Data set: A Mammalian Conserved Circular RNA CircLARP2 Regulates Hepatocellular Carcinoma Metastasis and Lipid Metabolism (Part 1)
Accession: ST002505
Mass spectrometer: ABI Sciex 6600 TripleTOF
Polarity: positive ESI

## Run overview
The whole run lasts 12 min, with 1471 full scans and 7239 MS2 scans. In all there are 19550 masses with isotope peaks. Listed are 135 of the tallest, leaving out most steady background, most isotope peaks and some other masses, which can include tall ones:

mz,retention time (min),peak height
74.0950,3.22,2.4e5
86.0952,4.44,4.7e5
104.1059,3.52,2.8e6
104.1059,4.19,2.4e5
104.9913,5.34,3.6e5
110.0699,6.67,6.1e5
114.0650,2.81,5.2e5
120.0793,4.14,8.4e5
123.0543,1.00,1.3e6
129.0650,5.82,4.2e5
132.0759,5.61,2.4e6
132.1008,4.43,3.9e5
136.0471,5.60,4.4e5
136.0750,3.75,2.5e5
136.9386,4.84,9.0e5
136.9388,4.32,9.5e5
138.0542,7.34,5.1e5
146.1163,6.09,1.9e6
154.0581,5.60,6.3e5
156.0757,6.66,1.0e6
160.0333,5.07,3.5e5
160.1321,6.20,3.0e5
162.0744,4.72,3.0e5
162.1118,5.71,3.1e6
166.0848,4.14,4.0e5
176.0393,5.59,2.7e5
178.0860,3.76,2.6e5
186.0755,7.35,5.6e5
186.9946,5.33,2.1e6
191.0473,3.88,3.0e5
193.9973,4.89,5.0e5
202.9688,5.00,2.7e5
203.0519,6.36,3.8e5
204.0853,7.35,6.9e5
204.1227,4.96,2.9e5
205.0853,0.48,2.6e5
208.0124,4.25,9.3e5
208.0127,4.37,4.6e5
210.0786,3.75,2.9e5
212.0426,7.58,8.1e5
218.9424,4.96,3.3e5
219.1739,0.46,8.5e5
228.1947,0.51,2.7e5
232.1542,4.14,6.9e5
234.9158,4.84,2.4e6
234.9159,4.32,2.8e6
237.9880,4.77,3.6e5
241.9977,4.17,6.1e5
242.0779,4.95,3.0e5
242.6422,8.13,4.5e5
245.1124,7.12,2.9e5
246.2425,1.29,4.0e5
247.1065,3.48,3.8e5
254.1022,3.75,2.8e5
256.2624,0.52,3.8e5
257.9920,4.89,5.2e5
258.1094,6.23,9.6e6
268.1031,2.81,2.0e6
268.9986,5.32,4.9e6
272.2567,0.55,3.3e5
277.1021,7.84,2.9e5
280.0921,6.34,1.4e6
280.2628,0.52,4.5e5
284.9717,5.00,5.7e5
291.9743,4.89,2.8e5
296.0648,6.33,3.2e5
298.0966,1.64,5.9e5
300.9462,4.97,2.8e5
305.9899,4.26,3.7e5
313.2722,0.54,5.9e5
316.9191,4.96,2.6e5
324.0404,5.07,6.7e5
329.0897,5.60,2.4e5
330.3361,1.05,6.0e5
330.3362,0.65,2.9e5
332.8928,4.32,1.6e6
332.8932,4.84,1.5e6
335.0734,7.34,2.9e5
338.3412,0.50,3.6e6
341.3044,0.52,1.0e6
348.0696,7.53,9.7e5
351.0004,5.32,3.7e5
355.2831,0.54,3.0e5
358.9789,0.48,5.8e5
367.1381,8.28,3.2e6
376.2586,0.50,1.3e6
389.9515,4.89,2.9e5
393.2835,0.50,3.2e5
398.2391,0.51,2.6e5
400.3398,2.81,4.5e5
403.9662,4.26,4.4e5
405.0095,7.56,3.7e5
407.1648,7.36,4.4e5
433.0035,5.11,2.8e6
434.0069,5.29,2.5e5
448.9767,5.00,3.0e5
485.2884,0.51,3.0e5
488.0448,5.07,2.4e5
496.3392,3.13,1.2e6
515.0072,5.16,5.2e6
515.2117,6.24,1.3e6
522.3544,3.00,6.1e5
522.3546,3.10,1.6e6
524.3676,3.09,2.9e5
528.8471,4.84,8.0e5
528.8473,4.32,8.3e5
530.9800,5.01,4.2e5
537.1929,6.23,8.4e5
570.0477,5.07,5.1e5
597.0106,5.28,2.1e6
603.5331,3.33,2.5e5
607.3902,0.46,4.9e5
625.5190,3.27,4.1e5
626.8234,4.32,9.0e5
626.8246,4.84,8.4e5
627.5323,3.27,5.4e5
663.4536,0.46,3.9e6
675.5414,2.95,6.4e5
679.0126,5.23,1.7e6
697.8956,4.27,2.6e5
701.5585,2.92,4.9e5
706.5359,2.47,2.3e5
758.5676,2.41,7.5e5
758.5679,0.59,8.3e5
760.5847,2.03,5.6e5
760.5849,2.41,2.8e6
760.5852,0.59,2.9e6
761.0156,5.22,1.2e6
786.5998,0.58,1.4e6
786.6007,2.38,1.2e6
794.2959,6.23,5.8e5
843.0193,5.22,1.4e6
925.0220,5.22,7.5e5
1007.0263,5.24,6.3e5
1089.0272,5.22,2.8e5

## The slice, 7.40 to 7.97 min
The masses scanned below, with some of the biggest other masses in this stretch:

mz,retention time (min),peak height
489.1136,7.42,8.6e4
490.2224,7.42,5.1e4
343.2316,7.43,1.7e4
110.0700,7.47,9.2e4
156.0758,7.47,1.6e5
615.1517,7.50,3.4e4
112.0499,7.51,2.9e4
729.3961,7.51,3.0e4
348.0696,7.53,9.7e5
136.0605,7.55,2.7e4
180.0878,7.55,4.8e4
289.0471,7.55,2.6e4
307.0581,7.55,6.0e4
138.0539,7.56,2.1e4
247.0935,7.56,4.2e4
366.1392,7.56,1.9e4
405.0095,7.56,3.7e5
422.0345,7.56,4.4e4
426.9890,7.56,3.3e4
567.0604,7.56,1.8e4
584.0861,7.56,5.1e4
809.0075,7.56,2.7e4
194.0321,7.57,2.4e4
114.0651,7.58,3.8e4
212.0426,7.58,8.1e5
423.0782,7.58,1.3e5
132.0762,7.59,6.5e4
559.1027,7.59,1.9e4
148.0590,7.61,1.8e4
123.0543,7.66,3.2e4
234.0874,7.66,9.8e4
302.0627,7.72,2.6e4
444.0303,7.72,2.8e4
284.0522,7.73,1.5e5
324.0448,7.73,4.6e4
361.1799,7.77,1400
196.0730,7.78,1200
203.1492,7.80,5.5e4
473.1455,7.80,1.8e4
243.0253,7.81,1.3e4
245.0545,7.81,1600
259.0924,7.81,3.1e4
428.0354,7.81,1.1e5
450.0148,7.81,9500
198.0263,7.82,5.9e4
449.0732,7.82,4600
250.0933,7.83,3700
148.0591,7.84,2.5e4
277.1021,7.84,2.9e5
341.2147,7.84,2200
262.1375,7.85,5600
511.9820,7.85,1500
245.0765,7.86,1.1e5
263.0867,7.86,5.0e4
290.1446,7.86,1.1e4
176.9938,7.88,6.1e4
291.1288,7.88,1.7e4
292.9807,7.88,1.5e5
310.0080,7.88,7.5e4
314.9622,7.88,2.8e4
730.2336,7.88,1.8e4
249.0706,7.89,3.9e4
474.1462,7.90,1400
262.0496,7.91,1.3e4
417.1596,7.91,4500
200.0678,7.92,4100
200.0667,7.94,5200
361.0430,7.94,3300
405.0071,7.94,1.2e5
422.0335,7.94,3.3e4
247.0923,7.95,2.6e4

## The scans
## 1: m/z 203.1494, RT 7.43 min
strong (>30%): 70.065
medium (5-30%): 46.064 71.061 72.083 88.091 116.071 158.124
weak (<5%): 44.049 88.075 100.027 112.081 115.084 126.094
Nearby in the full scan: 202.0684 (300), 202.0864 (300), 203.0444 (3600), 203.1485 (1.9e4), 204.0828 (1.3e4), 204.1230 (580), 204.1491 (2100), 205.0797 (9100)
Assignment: Ion C8H19N4O2+, likely [M+H]+ of C8H18N4O2; structure open. Estimated probability 0.97. Likely class: Carboxylic acids and derivatives.
Peak formulas, by exact mass: 116.071 C5H10NO2+ | 71.061 C3H7N2+ | 70.065 C4H8N+ | 46.064 C2H8N+

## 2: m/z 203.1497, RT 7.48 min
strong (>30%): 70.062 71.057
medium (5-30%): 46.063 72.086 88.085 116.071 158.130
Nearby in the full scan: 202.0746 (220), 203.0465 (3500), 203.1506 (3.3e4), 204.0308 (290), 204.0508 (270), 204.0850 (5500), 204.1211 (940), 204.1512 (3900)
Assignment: The ion is C8H19N4O2+. A better scan would help confirm this. Much of the strong signal is not assigned to this ion.

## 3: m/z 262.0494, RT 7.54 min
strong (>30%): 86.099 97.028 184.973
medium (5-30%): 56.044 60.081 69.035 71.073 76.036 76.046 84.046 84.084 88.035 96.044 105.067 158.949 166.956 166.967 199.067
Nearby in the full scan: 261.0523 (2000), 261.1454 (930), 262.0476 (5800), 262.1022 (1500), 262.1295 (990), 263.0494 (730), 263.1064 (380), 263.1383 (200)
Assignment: Low-mass fragments fit 69.035 C4H5O+, 60.081 C3H10N+. No confident formula. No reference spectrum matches.

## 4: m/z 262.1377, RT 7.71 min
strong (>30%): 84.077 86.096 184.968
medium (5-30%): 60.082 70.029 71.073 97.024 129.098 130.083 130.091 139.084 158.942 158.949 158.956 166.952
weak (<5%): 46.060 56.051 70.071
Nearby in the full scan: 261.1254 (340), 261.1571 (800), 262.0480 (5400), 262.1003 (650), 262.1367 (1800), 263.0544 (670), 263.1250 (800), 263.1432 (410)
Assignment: Low-mass fragments fit 86.096 C5H12N+, 60.082 C3H10N+. Often a marker: 86.096 (leucine or isoleucine immonium); isomers are possible. No confident formula. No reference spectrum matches. The spectrum may be mixed.

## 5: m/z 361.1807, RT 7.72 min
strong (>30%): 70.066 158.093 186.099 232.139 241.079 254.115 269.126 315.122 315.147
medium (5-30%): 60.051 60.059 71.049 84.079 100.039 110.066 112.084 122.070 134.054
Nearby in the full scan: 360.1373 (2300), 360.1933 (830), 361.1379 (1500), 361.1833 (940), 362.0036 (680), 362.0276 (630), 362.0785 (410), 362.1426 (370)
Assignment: Losses from the precursor: C5H7NO3 to 232.139. Low-mass fragments fit 84.079 C5H10N+, 70.066 C4H8N+. Often a marker: 84.079 (lysine or pipecolate immonium), 70.066 (proline immonium); isomers are possible. No confident formula. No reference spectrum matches. The spectrum may be mixed.

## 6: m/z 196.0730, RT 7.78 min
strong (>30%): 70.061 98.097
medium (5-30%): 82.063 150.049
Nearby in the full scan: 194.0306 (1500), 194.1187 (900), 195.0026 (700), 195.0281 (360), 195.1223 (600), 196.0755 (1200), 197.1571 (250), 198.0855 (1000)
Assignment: Ion formula probably C6H15NO4P+. Estimated probability 0.89. Likely class: Organic phosphoric acids and derivatives.
Peak formulas, by exact mass: 98.097 C6H12N+

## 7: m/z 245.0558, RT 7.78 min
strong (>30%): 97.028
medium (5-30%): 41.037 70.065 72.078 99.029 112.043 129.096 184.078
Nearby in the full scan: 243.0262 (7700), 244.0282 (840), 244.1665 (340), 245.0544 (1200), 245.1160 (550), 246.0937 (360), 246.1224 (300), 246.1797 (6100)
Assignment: [M+Na]+ of C7H14N2O4S, probably Cystathionine, NC(CCSCC(N)C(=O)O)C(=O)O. Another ion of the same compound would help confirm this. Estimated probability 0.84.
Peak formulas, by exact mass: 97.028 C5H5O2+ | 70.065 C4H8N+ | 41.037 C3H5+

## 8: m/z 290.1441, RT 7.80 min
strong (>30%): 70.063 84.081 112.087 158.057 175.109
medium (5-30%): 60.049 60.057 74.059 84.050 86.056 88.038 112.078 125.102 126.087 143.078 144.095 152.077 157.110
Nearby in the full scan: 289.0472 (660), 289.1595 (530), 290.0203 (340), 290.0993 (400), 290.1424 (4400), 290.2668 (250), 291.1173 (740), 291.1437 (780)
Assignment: Low-mass fragments fit 88.038 C3H6NO2+, 84.081 C5H10N+, 74.059 C3H8NO+. Often a marker: 84.081 (lysine or pipecolate immonium); isomers are possible. No confident formula. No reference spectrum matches.

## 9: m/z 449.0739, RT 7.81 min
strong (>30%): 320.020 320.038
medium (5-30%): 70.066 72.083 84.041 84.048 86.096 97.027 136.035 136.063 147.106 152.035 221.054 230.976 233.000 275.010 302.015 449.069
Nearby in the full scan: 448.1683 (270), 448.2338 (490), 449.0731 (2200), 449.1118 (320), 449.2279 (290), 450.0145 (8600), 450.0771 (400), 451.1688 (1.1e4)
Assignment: Low-mass fragments fit 86.096 C5H12N+, 70.066 C4H8N+. No confident formula. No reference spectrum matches.

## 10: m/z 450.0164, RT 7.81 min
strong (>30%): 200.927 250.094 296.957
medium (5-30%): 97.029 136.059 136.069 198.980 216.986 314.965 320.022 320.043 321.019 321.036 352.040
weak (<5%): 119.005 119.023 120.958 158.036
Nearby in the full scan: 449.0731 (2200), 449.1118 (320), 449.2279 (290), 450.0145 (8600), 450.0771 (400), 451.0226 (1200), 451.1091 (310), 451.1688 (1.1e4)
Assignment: Putatively Adenosine 5'-diphosphate (C10H15N5O10P2, [M+Na]+): Nc1ncnc2c1ncn2C1OC(COP(=O)(O)OP(=O)(O)O)C(O)C1O.
Peak formulas, by exact mass: 352.040 C10H12N5NaO6P+ | 97.029 C5H5O2+

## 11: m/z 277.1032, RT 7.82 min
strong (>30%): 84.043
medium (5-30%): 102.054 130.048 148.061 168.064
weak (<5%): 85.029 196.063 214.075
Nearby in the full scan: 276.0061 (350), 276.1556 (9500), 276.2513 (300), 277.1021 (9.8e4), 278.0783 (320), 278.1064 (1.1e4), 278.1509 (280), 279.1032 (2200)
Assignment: [M+H]+ of C10H16N2O7, probably .gamma.-Glutamyl-L-glutamic Acid, NC(CCC(=O)NC(CCC(=O)O)C(=O)O)C(=O)O. Estimated probability 0.83.
Peak formulas, by exact mass: 148.061 C5H10NO4+ (*NC(CCC(=O)O)C(=O)O) | 102.054 C4H8NO2+ (*CCC(N)C(=O)O) | 84.043 C4H6NO+
Ranked candidates for C10H16N2O7 [M+H]+: .gamma.-Glutamyl-L-glutamic Acid, NC(CCC(=O)NC(CCC(=O)O)C(=O)O)C(=O)O: 83% | Glu-glu, NC(CCC(=O)O)C(=O)NC(CCC(=O)O)C(=O)O: 5% | something else: 12%

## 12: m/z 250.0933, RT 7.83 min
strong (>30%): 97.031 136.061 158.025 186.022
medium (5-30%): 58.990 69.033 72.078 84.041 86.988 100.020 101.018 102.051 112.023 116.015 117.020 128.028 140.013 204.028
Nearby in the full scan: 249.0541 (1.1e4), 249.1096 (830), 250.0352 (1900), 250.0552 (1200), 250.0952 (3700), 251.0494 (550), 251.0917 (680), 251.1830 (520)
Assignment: The ion is C10H12N5O3+. May be an in-source fragment. Much of the strong signal is not assigned to this ion.

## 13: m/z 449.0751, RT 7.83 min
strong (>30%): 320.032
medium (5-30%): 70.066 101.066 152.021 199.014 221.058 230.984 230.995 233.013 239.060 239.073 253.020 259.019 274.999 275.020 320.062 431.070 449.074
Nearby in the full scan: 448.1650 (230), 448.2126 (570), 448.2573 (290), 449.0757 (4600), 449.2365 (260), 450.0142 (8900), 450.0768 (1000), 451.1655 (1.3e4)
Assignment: Losses from the precursor: C5H7NO3 to 320.032. Low-mass fragments fit 70.066 C4H8N+. No confident formula. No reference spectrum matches.

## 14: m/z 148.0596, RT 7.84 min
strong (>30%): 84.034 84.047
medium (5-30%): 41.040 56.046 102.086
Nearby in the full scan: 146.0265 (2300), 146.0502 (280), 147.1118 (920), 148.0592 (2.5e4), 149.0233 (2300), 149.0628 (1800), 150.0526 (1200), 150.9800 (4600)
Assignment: The ion is C5H10NO4+. Much of the strong signal is not assigned to this ion.

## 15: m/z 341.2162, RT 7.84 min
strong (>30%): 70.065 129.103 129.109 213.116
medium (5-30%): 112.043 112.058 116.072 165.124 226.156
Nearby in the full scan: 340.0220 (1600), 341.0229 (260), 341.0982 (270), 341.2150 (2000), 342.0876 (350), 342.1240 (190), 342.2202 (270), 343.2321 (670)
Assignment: [M+H]+ of C16H28N4O4; a weak lead is Lys-Pro-Pro, NCCCCC(N)C(=O)N1CCCC1C(=O)N1CCCC1C(=O)O or something close to it. A better scan would help confirm this. Estimated probability 0.52.
Peak formulas, by exact mass: 226.156 C11H20N3O2+ | 165.124 C6H17N2O3+ | 129.103 C6H13N2O+ | 70.065 C4H8N+

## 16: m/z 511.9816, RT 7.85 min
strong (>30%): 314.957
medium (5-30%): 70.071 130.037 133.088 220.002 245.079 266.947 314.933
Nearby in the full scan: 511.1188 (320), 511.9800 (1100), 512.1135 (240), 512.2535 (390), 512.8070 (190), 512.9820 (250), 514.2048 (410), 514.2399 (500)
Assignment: [M+H]+ of C14H14N3O12PS2; best candidate, uncertain: PPADS, Cc1nc(N=Nc2ccc(S(=O)(=O)O)cc2S(=O)(=O)O)c(COP(=O)(O)O)c(C=O)c1O. Estimated probability 0.51. The spectrum may be mixed.
Ranked candidates for C14H14N3O12PS2 [M+H]+: PPADS, Cc1nc(N=Nc2ccc(S(=O)(=O)O)cc2S(=O)(=O)O)c(COP(=O)(O)O)c(C=O)c1O: 51% | something else: 49%

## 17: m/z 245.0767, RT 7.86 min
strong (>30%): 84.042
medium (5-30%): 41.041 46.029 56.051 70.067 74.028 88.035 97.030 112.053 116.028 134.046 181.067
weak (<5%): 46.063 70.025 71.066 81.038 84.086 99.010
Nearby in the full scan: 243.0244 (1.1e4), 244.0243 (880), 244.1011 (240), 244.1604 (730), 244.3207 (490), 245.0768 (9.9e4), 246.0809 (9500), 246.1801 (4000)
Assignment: The ion is C9H13N2O6+. Another ion of the same compound would help confirm this.

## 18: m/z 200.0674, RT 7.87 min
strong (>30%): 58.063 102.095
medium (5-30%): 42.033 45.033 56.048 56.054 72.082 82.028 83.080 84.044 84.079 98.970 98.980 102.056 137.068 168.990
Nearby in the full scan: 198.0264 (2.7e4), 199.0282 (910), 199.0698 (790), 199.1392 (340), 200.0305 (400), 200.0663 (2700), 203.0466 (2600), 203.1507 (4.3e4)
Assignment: Low-mass fragments fit 102.056 C4H8NO2+, 84.044 C4H6NO+, 45.033 C2H5O+, 42.033 C2H4N+. Often a marker: 84.044 (glutamate or glutamine fragment); isomers are possible. No confident formula. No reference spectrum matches.

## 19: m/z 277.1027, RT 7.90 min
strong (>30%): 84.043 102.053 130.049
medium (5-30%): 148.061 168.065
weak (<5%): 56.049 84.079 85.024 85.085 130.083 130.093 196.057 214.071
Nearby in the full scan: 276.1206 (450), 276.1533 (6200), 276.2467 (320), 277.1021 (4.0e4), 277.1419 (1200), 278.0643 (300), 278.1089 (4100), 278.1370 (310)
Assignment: [M+H]+ of C10H16N2O7, probably .gamma.-Glutamyl-L-glutamic Acid, NC(CCC(=O)NC(CCC(=O)O)C(=O)O)C(=O)O. Estimated probability 0.82.
Peak formulas, by exact mass: 168.065 C8H10NO3+ | 148.061 C5H10NO4+ (*NC(CCC(=O)O)C(=O)O) | 130.049 C5H8NO3+ (*C(=O)CCC(N)C(=O)O) | 84.079 C5H10N+ | 84.043 C4H6NO+
Ranked candidates for C10H16N2O7 [M+H]+: .gamma.-Glutamyl-L-glutamic Acid, NC(CCC(=O)NC(CCC(=O)O)C(=O)O)C(=O)O: 82% | Glu-glu, NC(CCC(=O)O)C(=O)NC(CCC(=O)O)C(=O)O: 5% | something else: 13%

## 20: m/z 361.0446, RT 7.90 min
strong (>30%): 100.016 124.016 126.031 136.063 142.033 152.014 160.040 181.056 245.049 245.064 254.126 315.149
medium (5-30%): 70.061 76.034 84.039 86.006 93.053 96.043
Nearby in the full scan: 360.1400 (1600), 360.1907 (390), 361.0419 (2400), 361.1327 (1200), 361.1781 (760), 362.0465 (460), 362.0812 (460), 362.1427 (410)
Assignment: Low-mass fragments fit 93.053 C3H9O3+. Formula candidates: C11H13N4O8S+ 0.24. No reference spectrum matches. The spectrum may be mixed.

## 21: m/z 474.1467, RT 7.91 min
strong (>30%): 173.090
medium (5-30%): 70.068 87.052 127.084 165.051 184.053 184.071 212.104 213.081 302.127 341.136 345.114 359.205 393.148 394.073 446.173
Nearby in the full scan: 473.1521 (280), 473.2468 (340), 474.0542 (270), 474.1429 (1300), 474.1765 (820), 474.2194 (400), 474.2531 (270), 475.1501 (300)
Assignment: No confident formula. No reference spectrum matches. The spectrum may be mixed.

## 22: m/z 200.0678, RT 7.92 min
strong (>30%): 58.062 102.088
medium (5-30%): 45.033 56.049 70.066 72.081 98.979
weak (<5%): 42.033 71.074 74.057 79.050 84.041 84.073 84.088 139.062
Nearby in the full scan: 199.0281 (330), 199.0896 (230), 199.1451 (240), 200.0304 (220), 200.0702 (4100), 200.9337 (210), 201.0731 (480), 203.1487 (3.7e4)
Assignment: Ion formula probably C5H15NO5P+. The call may need more than this one scan.

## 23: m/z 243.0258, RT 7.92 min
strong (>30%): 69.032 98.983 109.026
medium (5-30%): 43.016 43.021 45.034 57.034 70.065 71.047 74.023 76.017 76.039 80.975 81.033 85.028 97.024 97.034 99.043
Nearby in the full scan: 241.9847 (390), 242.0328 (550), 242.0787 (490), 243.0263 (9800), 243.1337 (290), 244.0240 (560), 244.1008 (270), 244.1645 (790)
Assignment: The ion is C6H12O8P+. A better scan would help confirm this. Estimated probability 0.97.
Peak formulas, by exact mass: 99.043 C5H7O2+ | 98.983 H4O4P+ | 85.028 C4H5O2+ | 81.033 C5H5O+ | 80.975 H2O3P+ | 69.032 C4H5O+ | 57.034 C3H5O+ | 45.034 C2H5O+
Ranked candidates: fructose 1-phosphate, O=C(COP(=O)(O)O)C(O)C(O)C(O)CO as [M+H-H2O]+: 13% | O=C1COP(=O)(O)OCC(O)C(O)C1O as [M+H]+: 8% | something else: 79%

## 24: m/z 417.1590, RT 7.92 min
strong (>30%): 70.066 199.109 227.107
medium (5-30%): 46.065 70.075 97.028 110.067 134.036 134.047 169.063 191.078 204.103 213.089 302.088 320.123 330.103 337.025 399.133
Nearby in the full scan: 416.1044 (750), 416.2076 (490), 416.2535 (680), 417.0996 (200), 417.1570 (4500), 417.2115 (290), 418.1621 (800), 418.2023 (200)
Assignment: Low-mass fragments fit 70.066 C4H8N+, 46.065 C2H8N+. Often a marker: 70.066 (proline immonium); isomers are possible. Formula candidates: C20H25N4O4S+ 0.18. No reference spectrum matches.

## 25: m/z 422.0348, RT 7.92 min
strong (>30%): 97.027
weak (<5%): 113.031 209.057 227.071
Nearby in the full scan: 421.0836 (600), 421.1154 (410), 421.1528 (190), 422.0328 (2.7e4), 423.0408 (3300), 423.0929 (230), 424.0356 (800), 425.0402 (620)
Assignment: [M+NH4]+ of C9H14N2O12P2, probably Uridine 5'-diphosphate, O=c1ccn(C2OC(COP(=O)(O)OP(=O)(O)O)C(O)C2O)c(=O)[nH]1. Estimated probability 0.88. Likely class: Pyrimidine nucleotides.
Ranked candidates for C9H14N2O12P2 [M+NH4]+: Uridine 5'-diphosphate, O=c1ccn(C2OC(COP(=O)(O)OP(=O)(O)O)C(O)C2O)c(=O)[nH]1: 88% | something else: 12%

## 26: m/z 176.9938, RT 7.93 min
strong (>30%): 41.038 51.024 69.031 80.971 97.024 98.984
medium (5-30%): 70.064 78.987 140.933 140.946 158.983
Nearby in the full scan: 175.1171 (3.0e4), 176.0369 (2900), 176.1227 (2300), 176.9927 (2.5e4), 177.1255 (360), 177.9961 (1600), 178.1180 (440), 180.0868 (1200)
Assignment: Losses from the precursor: H2O to 158.983. Low-mass fragments fit 41.038 C3H5+. No confident formula. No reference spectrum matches.

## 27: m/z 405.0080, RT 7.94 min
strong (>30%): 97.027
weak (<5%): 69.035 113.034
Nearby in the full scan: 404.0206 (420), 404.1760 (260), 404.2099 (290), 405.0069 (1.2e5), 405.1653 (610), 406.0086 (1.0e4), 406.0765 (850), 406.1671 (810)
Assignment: Comes out with scan 25, and the two masses fit one molecule, C9H14N2O12P2, as [M+NH4]+ there and [M+H]+ here. C9H14N2O12P2, seen as [M+H]+. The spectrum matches Uridine 5'-diphosphate, O=c1ccn(C2OC(COP(=O)(O)OP(=O)(O)O)C(O)C2O)c(=O)[nH]1 (MSI level 2).
Peak formulas, by exact mass: 113.034 C4H5N2O2+ (*n1ccc(=O)[nH]c1=O) | 97.027 C5H5O2+ | 69.035 C4H5O+

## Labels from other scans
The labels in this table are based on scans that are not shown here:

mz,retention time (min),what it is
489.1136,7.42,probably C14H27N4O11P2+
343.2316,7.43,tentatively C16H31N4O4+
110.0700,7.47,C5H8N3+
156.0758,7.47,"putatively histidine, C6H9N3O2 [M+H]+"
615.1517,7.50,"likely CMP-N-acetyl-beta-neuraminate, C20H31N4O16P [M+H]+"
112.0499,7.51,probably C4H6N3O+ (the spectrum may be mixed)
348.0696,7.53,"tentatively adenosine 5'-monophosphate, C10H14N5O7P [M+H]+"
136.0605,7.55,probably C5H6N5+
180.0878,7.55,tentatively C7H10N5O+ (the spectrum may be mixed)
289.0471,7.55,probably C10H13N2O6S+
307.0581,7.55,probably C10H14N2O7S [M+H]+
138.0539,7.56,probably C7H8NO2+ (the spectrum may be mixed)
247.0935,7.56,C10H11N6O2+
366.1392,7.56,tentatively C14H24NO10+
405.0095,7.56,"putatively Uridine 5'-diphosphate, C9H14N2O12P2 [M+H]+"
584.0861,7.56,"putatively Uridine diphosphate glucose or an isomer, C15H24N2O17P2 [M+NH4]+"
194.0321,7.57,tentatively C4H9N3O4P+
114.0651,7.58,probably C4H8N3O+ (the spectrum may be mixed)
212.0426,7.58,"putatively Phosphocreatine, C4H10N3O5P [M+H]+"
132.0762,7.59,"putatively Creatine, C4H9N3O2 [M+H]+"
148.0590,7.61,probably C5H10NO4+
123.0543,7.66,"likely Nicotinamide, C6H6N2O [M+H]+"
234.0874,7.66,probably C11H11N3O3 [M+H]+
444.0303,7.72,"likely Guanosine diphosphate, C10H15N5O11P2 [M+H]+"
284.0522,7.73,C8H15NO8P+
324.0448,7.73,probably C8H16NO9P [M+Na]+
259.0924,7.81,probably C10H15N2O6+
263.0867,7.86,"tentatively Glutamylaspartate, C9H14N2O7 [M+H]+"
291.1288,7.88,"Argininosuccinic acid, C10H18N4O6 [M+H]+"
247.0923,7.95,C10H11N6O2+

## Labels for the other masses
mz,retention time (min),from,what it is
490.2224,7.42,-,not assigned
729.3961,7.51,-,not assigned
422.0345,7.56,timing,probably [M+NH4]+ of the molecule that gives 405.0095 (putatively Uridine 5'-diphosphate)
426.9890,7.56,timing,probably [M+Na]+ of the molecule that gives 405.0095 (putatively Uridine 5'-diphosphate)
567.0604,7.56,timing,probably [M+H]+ of the molecule that gives 584.0861 (putatively Uridine diphosphate glucose or an isomer)
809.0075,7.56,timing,probably [2M+H]+ of the molecule that gives 405.0095 (putatively Uridine 5'-diphosphate)
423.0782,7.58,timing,probably [2M+H]+ of the molecule that gives 212.0426 (putatively Phosphocreatine)
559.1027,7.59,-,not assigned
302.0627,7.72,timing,probably [M+H]+ of the molecule that gives 324.0448 (C8H16NO9P)
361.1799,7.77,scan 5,not assigned
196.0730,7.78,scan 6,tentatively C6H15NO4P+
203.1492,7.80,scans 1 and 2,probably C8H18N4O2 [M+H]+
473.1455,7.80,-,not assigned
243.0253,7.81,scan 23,probably C6H12O8P+
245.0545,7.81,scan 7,"likely Cystathionine, C7H14N2O4S [M+Na]+"
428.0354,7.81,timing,probably [M+H]+ of the molecule that gives 450.0148 (putatively Adenosine 5'-diphosphate)
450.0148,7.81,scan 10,"putatively Adenosine 5'-diphosphate, C10H15N5O10P2 [M+Na]+"
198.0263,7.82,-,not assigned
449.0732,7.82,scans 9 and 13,not assigned
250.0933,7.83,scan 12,probably C10H12N5O3+ (the spectrum may be mixed)
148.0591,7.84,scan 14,probably C5H10NO4+ (the spectrum may be mixed)
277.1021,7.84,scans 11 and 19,"likely .gamma.-Glutamyl-L-glutamic Acid, C10H16N2O7 [M+H]+"
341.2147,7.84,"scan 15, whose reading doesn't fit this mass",not assigned
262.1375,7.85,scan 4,not assigned
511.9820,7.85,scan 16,"tentatively PPADS, C14H14N3O12PS2 [M+H]+ (the spectrum may be mixed)"
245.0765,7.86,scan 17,probably C9H13N2O6+
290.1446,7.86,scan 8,not assigned
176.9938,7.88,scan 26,not assigned
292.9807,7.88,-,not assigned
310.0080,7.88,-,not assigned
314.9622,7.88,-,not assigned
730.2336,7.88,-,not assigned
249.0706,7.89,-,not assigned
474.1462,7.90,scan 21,not assigned
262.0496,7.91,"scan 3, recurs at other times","not assigned (perhaps background, or a peak's tail)"
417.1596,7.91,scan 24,not assigned
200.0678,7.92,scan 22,tentatively C5H15NO5P+
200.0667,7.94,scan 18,not assigned
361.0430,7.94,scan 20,not assigned
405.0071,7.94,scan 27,"putatively Uridine 5'-diphosphate, C9H14N2O12P2 [M+H]+"
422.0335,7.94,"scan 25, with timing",probably [M+NH4]+ of the molecule that gives 405.0071 (putatively Uridine 5'-diphosphate)

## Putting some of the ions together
- At 7.56 min, 4 masses probably come from one molecule, putatively Uridine 5'-diphosphate (C9H14N2O12P2): 405.0095 [M+H]+, 426.9890 [M+Na]+, 422.0345 [M+NH4]+ and 809.0075 [2M+H]+.
- At 7.56 min, 2 masses probably come from one molecule, putatively Uridine diphosphate glucose or an isomer (C15H24N2O17P2): 584.0861 [M+NH4]+ and 567.0604 [M+H]+.
- At 7.58 min, 2 masses probably come from one molecule, putatively Phosphocreatine (C4H10N3O5P): 212.0426 [M+H]+ and 423.0782 [2M+H]+.
- At 7.73 min, 2 masses probably come from one molecule, C8H16NO9P: 324.0448 [M+Na]+ and 302.0627 [M+H]+.
- At 7.81 min, 2 masses probably come from one molecule, putatively Adenosine 5'-diphosphate (C10H15N5O10P2): 450.0148 [M+Na]+ and 428.0354 [M+H]+.
- At 7.94 min, 2 masses probably come from one molecule, putatively Uridine 5'-diphosphate (C9H14N2O12P2): 405.0071 [M+H]+ and 422.0335 [M+NH4]+.